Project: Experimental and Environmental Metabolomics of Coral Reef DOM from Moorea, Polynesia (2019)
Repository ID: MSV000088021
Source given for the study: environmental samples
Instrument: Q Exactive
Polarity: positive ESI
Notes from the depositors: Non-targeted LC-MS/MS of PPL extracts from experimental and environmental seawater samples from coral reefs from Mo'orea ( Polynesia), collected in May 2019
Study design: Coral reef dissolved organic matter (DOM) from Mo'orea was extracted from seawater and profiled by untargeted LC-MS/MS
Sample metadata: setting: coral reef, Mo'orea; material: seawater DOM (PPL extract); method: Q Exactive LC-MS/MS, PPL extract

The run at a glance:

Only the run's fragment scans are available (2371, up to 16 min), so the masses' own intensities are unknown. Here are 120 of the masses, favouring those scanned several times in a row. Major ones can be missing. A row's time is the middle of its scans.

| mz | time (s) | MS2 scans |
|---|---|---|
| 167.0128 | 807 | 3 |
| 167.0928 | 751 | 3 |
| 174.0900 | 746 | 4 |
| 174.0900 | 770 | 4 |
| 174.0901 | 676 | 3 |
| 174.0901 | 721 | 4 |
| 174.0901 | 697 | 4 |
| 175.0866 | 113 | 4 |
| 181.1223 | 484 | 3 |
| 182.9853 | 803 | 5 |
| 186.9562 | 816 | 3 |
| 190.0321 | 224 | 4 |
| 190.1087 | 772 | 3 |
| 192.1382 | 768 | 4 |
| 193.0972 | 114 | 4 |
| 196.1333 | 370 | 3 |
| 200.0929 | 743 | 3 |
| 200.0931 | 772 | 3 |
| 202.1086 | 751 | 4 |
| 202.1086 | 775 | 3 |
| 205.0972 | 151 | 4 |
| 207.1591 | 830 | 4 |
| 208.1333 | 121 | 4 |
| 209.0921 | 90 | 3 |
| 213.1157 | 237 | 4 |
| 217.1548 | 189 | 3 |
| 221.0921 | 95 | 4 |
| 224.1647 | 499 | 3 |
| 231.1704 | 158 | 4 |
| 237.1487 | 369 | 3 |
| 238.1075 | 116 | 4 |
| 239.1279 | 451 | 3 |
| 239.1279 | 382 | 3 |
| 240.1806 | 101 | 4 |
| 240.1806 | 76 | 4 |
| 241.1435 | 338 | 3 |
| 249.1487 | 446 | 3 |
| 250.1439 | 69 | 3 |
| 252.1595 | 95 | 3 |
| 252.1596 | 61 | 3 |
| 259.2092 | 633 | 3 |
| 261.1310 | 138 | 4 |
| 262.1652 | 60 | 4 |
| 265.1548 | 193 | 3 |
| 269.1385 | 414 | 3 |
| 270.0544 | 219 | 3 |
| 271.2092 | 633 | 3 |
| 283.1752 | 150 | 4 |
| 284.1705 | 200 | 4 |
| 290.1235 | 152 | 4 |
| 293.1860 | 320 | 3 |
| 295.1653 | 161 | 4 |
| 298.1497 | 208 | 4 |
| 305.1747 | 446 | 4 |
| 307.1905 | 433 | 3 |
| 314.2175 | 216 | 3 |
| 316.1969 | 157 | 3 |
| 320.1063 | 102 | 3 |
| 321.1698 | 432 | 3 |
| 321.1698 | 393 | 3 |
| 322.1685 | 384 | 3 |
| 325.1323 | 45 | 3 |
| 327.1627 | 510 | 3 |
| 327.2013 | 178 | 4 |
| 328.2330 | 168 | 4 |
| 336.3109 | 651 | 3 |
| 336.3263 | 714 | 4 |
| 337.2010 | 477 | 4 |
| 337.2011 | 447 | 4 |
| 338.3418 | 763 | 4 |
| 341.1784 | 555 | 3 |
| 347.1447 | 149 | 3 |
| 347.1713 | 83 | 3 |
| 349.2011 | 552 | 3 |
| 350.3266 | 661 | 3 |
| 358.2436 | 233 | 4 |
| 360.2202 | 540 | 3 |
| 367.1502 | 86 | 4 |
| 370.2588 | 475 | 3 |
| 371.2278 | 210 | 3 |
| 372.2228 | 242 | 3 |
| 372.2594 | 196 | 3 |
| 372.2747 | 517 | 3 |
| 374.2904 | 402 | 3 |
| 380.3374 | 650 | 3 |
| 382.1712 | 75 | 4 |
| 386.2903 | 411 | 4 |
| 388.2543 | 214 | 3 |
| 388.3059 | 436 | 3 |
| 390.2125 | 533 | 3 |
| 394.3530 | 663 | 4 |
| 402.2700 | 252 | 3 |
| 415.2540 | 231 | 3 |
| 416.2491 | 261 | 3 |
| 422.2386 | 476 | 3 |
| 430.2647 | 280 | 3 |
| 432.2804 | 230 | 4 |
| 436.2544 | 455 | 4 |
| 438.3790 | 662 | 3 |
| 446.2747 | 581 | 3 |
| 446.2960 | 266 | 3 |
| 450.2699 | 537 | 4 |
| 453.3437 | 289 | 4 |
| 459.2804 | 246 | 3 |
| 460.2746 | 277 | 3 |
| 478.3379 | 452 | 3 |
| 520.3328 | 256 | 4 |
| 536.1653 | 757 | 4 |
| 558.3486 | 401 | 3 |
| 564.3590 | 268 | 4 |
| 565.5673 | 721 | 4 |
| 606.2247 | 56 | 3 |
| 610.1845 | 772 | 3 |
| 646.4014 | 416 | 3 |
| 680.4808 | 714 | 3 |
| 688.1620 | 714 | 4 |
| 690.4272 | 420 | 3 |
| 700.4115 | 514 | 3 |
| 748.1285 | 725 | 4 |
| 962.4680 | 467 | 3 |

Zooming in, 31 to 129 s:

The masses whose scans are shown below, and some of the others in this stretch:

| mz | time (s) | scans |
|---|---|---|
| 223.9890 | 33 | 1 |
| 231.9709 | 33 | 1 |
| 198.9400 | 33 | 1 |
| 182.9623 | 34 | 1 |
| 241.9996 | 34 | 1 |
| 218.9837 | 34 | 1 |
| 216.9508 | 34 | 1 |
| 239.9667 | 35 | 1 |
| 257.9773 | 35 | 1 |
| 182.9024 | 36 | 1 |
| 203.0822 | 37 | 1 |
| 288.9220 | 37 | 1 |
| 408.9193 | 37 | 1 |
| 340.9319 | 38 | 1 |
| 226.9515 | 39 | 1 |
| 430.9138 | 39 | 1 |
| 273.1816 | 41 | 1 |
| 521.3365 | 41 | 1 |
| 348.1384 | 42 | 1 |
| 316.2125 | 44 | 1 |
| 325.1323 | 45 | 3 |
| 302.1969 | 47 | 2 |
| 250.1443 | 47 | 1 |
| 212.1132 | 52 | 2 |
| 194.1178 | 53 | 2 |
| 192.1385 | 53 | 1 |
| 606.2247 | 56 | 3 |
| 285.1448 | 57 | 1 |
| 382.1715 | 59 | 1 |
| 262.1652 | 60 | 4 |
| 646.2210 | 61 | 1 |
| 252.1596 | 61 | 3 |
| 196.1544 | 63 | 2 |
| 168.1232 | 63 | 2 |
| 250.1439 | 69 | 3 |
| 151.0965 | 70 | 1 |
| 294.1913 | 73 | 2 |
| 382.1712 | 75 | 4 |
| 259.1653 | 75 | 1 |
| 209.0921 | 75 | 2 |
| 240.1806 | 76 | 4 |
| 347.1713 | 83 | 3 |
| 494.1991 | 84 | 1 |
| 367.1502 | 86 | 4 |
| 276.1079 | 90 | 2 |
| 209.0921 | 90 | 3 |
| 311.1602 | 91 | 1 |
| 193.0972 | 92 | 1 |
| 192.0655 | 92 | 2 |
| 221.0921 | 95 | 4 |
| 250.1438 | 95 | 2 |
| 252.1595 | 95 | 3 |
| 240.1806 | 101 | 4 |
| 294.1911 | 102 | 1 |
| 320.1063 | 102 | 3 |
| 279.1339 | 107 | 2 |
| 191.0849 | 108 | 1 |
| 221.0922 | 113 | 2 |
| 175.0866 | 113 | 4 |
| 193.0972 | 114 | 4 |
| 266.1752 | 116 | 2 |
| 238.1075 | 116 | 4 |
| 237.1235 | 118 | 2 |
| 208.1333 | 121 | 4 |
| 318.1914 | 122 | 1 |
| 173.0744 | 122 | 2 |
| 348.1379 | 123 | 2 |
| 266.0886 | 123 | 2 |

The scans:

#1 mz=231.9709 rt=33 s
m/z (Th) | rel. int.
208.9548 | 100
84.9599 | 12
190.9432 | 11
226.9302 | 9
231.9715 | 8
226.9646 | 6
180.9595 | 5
Reads as inorganic or metal-containing ion. Estimated probability 0.80.

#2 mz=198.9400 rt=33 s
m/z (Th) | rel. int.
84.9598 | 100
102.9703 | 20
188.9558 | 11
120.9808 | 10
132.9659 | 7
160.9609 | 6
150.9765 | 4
Reads as inorganic or metal-containing ion. Estimated probability 0.80.

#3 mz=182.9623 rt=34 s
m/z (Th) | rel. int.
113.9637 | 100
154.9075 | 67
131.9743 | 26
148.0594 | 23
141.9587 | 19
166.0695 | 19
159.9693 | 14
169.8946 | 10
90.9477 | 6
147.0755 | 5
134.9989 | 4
Reads as inorganic or metal-containing ion. Estimated probability 0.80.

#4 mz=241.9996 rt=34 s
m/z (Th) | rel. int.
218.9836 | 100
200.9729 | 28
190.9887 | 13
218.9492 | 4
Reads as inorganic or metal-containing ion. Estimated probability 0.80.

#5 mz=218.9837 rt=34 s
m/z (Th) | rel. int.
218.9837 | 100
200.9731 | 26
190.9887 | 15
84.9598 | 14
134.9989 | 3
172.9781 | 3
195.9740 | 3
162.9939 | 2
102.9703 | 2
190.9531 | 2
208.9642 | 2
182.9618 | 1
Reads as calcium adduct ion (CaC8H5NO4+). Estimated probability 0.67.

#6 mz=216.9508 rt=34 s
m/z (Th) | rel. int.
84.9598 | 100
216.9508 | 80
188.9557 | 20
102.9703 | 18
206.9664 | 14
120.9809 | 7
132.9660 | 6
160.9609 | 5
Reads as inorganic or metal-containing ion. Estimated probability 0.80.

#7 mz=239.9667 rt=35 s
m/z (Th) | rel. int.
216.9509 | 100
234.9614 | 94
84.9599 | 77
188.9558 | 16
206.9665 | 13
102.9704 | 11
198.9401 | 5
Reads as inorganic or metal-containing ion. Estimated probability 0.80.

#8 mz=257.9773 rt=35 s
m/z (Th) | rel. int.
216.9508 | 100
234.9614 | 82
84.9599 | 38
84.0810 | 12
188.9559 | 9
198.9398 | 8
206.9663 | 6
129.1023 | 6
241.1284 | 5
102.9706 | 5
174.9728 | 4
Reads as inorganic or metal-containing ion. Estimated probability 0.80.

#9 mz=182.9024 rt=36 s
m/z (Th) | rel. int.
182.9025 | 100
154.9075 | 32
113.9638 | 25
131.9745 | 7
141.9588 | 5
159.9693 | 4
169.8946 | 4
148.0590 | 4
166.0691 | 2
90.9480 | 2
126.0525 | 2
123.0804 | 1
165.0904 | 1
Reads as inorganic or metal-containing ion. Estimated probability 0.80.

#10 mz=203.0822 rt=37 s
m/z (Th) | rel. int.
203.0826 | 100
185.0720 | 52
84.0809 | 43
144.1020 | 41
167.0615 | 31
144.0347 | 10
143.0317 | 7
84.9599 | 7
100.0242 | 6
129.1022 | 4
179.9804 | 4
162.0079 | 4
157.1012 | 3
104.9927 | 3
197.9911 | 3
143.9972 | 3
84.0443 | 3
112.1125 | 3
Likely formula C6H16N2O2S ([M+Na]+, ion C6H16N2NaO2S+). Another ion of the same compound would help confirm this. Estimated probability 0.72.
Peak formulas, by exact mass:
84.0443 = C4H6NO+
84.0809 = C5H10N+
129.1022 = C6H13N2O+
185.0720 = C6H14N2NaOS+ (loss of H2O)
203.0826 = C6H16N2NaO2S+ (precursor)

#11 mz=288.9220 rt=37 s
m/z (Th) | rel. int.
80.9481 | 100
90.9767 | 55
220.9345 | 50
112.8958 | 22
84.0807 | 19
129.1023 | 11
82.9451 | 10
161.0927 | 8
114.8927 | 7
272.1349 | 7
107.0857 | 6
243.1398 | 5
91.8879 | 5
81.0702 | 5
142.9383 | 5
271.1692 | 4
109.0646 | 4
Reads as inorganic or metal-containing ion. A better scan would help confirm this. Estimated probability 0.78.

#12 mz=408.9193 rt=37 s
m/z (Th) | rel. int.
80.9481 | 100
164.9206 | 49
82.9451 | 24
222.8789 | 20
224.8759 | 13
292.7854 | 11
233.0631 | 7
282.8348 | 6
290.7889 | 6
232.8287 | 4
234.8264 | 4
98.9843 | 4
Reads as inorganic or metal-containing ion. Estimated probability 0.80.

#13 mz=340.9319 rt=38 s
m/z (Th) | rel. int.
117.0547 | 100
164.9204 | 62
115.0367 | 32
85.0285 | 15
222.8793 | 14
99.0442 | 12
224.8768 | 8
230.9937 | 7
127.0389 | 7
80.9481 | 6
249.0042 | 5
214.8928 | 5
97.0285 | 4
Reads as inorganic or metal-containing ion. A better scan would help confirm this. Estimated probability 0.78.

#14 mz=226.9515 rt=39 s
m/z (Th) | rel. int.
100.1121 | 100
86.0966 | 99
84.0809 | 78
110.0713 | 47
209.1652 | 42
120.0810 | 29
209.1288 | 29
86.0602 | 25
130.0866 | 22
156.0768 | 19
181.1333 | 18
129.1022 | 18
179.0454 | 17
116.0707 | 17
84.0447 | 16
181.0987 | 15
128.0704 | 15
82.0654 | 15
Reads as salt cluster ion. A better scan would help confirm this. Estimated probability 0.95.

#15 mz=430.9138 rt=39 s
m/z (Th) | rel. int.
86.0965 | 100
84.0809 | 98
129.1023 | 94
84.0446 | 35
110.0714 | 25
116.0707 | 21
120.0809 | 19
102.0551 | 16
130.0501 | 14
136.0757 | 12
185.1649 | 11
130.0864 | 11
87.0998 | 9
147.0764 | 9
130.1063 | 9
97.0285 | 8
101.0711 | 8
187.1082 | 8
Reads as salt cluster ion. A better scan would help confirm this. Estimated probability 0.78.

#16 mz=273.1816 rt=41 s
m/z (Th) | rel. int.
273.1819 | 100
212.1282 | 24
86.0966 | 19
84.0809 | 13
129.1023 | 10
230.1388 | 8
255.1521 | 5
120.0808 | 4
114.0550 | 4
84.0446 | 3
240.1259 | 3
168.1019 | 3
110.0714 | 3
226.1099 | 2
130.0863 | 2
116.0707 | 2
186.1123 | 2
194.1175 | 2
Best ion formula, uncertain: C13H25N2O4+. Estimated probability 0.52.
Peak formulas, by exact mass:
84.0446 = C4H6NO+
84.0809 = C5H10N+
86.0966 = C5H12N+
114.0550 = C5H8NO2+
116.0707 = C5H10NO2+
120.0808 = C8H10N+
129.1023 = C6H13N2O+
130.0863 = C6H12NO2+
168.1019 = C9H14NO2+
186.1123 = C9H16NO3+ (loss of C4H9NO)
194.1175 = C11H16NO2+
212.1282 = C11H18NO3+ (loss of C2H7NO)
230.1388 = C11H20NO4+ (loss of C2H5N)
273.1819 = C13H25N2O4+ (precursor)

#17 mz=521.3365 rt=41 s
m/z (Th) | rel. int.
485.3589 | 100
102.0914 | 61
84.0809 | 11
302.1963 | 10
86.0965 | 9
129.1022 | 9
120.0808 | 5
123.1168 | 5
Losses from the precursor: HCl to 485.3589. By mass alone: 129.1022 C6H13N2O+, 120.0808 C8H10N+, 102.0914 C5H12NO+, 86.0965 C5H12N+, 84.0809 C5H10N+.

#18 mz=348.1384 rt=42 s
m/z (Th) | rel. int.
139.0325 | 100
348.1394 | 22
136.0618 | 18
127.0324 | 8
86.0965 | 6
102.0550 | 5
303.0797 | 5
By mass alone: 136.0618 C5H6N5+, 86.0965 C5H12N+. Formula candidates: C17H22N3O3S+ 0.11.

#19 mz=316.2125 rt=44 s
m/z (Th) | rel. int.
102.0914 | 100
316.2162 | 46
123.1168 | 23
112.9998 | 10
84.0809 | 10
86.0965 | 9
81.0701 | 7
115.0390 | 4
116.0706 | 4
Likely formula C16H29NO5 ([M+H]+, ion C16H30NO5+). Estimated probability 0.88.
Structure candidates for C16H29NO5 [M+H]+, most likely first:
COC(=O)CCC(=O)OCCN1C(C)(C)CC(O)CC1(C)C, p=0.06
CC1(C)CC(OC(=O)CCCC(=O)O)CC(C)(C)N1CCO (in silico), p=0.03
COC(=O)CCC(=O)OC1CC(C)(C)N(CCO)C(C)(C)C1 (in silico), p=0.03
something else, p=0.88
Peak formulas, by exact mass:
81.0701 = C6H9+
84.0809 = C5H10N+
86.0965 = C5H12N+
102.0914 = C5H12NO+
115.0390 = C5H7O3+
116.0706 = C5H10NO2+
123.1168 = C9H15+

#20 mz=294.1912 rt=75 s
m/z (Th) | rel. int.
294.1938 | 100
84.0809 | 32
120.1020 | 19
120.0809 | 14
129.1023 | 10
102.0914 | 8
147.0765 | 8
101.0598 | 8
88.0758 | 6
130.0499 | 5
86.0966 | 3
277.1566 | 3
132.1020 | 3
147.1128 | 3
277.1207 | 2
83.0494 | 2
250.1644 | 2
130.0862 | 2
Formula candidates: C13H28NO6+ 0.52. If C13H28NO6+: assigned ions: 250.1644 C11H24NO5+, 101.0598 C5H9O2+, 83.0494 C5H7O+.

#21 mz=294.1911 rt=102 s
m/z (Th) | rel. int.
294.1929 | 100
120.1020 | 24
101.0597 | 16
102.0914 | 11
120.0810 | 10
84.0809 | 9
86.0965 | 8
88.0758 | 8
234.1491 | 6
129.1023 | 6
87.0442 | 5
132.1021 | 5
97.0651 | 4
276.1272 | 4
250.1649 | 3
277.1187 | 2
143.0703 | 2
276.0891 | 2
Best ion formula, uncertain: C13H28NO6+. This spectrum alone may not be enough to confirm it. Estimated probability 0.66.
Peak formulas, by exact mass:
87.0442 = C4H7O2+
97.0651 = C6H9O+
101.0597 = C5H9O2+
143.0703 = C7H11O3+
250.1649 = C11H24NO5+ (loss of C2H4O)
294.1929 = C13H28NO6+ (precursor)

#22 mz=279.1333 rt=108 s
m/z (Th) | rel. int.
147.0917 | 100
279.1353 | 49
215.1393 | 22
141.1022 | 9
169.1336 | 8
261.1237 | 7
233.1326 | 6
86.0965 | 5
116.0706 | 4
Likely formula C14H18N2O4 ([M+H]+, ion C14H19N2O4+). Estimated probability 0.76.
Peak formulas, by exact mass:
86.0965 = C5H12N+
116.0706 = C5H10NO2+
141.1022 = C7H13N2O+
147.0917 = C9H11N2+
261.1237 = C14H17N2O3+ (loss of H2O)
279.1353 = C14H19N2O4+ (precursor)

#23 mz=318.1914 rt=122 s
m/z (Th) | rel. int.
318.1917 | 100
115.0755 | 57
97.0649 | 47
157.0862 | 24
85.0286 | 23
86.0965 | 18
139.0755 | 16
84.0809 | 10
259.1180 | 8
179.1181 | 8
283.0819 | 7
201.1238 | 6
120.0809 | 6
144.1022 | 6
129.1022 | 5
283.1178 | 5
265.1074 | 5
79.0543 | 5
A weak lead: CAR 8:1;O2, C15H27NO6, [M+H]+. Estimated probability 0.54.
Peak formulas, by exact mass:
79.0543 = C6H7+
84.0809 = C5H10N+
85.0286 = C4H5O2+
86.0965 = C5H12N+
97.0649 = C6H9O+
115.0755 = C6H11O2+
120.0809 = C8H10N+
139.0755 = C8H11O2+
144.1022 = C7H14NO2+
157.0862 = C8H13O3+
259.1180 = C12H19O6+ (loss of C3H9N)
318.1917 = C15H28NO6+ (precursor)

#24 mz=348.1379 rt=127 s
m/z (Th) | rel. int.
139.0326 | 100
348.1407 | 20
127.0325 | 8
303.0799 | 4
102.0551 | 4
Formula candidates: C17H22N3O3S+ 0.79. If right, neutral C17H21N3O3S, [M+H]+. If C17H22N3O3S+: assigned ions: 303.0799 C15H15N2O3S+, 139.0326 C6H7N2S+, 127.0325 C5H7N2S+, 102.0551 C4H8NO2+.

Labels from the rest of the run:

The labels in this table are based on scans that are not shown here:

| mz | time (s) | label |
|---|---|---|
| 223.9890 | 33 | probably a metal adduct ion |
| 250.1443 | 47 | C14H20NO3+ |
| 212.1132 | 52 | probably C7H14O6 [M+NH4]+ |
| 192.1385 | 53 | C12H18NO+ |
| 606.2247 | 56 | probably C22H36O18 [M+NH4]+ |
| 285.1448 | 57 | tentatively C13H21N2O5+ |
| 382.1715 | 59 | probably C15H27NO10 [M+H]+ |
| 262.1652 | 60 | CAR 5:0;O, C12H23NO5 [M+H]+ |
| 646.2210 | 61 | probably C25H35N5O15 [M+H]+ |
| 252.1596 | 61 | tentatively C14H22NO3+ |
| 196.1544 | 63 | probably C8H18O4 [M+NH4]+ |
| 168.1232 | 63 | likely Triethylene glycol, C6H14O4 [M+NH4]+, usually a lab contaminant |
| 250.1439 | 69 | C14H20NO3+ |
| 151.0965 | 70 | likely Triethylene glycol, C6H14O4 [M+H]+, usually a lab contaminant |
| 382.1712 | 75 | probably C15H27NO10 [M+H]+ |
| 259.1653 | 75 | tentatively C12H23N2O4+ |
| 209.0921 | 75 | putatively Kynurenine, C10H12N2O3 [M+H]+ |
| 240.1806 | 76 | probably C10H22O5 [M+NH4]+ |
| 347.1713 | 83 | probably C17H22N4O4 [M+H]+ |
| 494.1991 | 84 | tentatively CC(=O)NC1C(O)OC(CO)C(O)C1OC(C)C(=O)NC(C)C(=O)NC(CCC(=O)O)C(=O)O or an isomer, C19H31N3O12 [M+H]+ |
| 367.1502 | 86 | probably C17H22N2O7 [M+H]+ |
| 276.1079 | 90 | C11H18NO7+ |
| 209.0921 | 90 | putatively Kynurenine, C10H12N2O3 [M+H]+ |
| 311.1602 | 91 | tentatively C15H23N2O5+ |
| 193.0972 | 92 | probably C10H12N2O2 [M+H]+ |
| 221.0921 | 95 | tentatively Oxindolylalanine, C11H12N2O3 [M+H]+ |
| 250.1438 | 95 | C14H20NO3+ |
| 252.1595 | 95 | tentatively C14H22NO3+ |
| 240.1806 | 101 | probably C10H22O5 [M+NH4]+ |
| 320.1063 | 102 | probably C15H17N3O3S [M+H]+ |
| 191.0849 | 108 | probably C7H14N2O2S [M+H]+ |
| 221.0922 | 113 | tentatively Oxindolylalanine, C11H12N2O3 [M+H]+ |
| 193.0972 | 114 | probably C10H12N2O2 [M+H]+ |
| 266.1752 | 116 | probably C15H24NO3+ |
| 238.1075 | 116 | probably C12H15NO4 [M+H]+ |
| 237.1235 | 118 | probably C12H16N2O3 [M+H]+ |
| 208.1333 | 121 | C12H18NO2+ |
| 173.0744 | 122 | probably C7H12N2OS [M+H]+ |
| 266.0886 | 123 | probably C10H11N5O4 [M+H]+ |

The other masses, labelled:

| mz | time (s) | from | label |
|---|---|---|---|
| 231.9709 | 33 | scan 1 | probably an inorganic or metal-containing ion |
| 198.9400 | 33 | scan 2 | probably an inorganic or metal-containing ion |
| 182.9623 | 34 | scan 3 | probably an inorganic or metal-containing ion |
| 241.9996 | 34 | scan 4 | probably an inorganic or metal-containing ion |
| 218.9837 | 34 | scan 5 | probably a calcium adduct ion |
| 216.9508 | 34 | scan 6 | probably an inorganic or metal-containing ion |
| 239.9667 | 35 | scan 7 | probably an inorganic or metal-containing ion |
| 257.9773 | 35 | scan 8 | probably an inorganic or metal-containing ion |
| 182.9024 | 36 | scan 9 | probably an inorganic or metal-containing ion |
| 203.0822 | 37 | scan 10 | probably C6H16N2O2S [M+Na]+ |
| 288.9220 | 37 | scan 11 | probably an inorganic or metal-containing ion |
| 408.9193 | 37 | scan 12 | probably an inorganic or metal-containing ion |
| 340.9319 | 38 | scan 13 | probably an inorganic or metal-containing ion |
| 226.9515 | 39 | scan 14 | probably a salt cluster ion |
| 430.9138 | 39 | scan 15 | probably a salt cluster ion |
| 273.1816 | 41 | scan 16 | tentatively C13H25N2O4+ |
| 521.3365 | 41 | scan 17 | no label |
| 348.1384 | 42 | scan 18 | no label |
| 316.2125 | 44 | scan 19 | probably C16H29NO5 [M+H]+ |
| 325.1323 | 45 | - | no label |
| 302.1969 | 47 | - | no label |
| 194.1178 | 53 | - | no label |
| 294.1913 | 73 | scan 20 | no label |
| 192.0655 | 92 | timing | probably [M+H-NH3]+ of the molecule that gives 209.0921 (putatively Kynurenine) |
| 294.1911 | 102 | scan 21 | tentatively C13H28NO6+ |
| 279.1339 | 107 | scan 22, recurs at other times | probably C14H18N2O4 [M+H]+ (perhaps background, or a peak's tail) |
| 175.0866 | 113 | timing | probably [M+H-H2O]+ of the molecule that gives 193.0972 (C10H12N2O2) |
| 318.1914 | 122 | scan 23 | tentatively CAR 8:1;O2, C15H27NO6 [M+H]+ |
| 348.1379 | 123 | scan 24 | no label |

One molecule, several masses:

- At 90 s, 2 masses probably come from one molecule, putatively Kynurenine (C10H12N2O3): 209.0921 [M+H]+ and 192.0655 [M+H-NH3]+.
- At 114 s, 2 masses probably come from one molecule, C10H12N2O2: 193.0972 [M+H]+ and 175.0866 [M+H-H2O]+.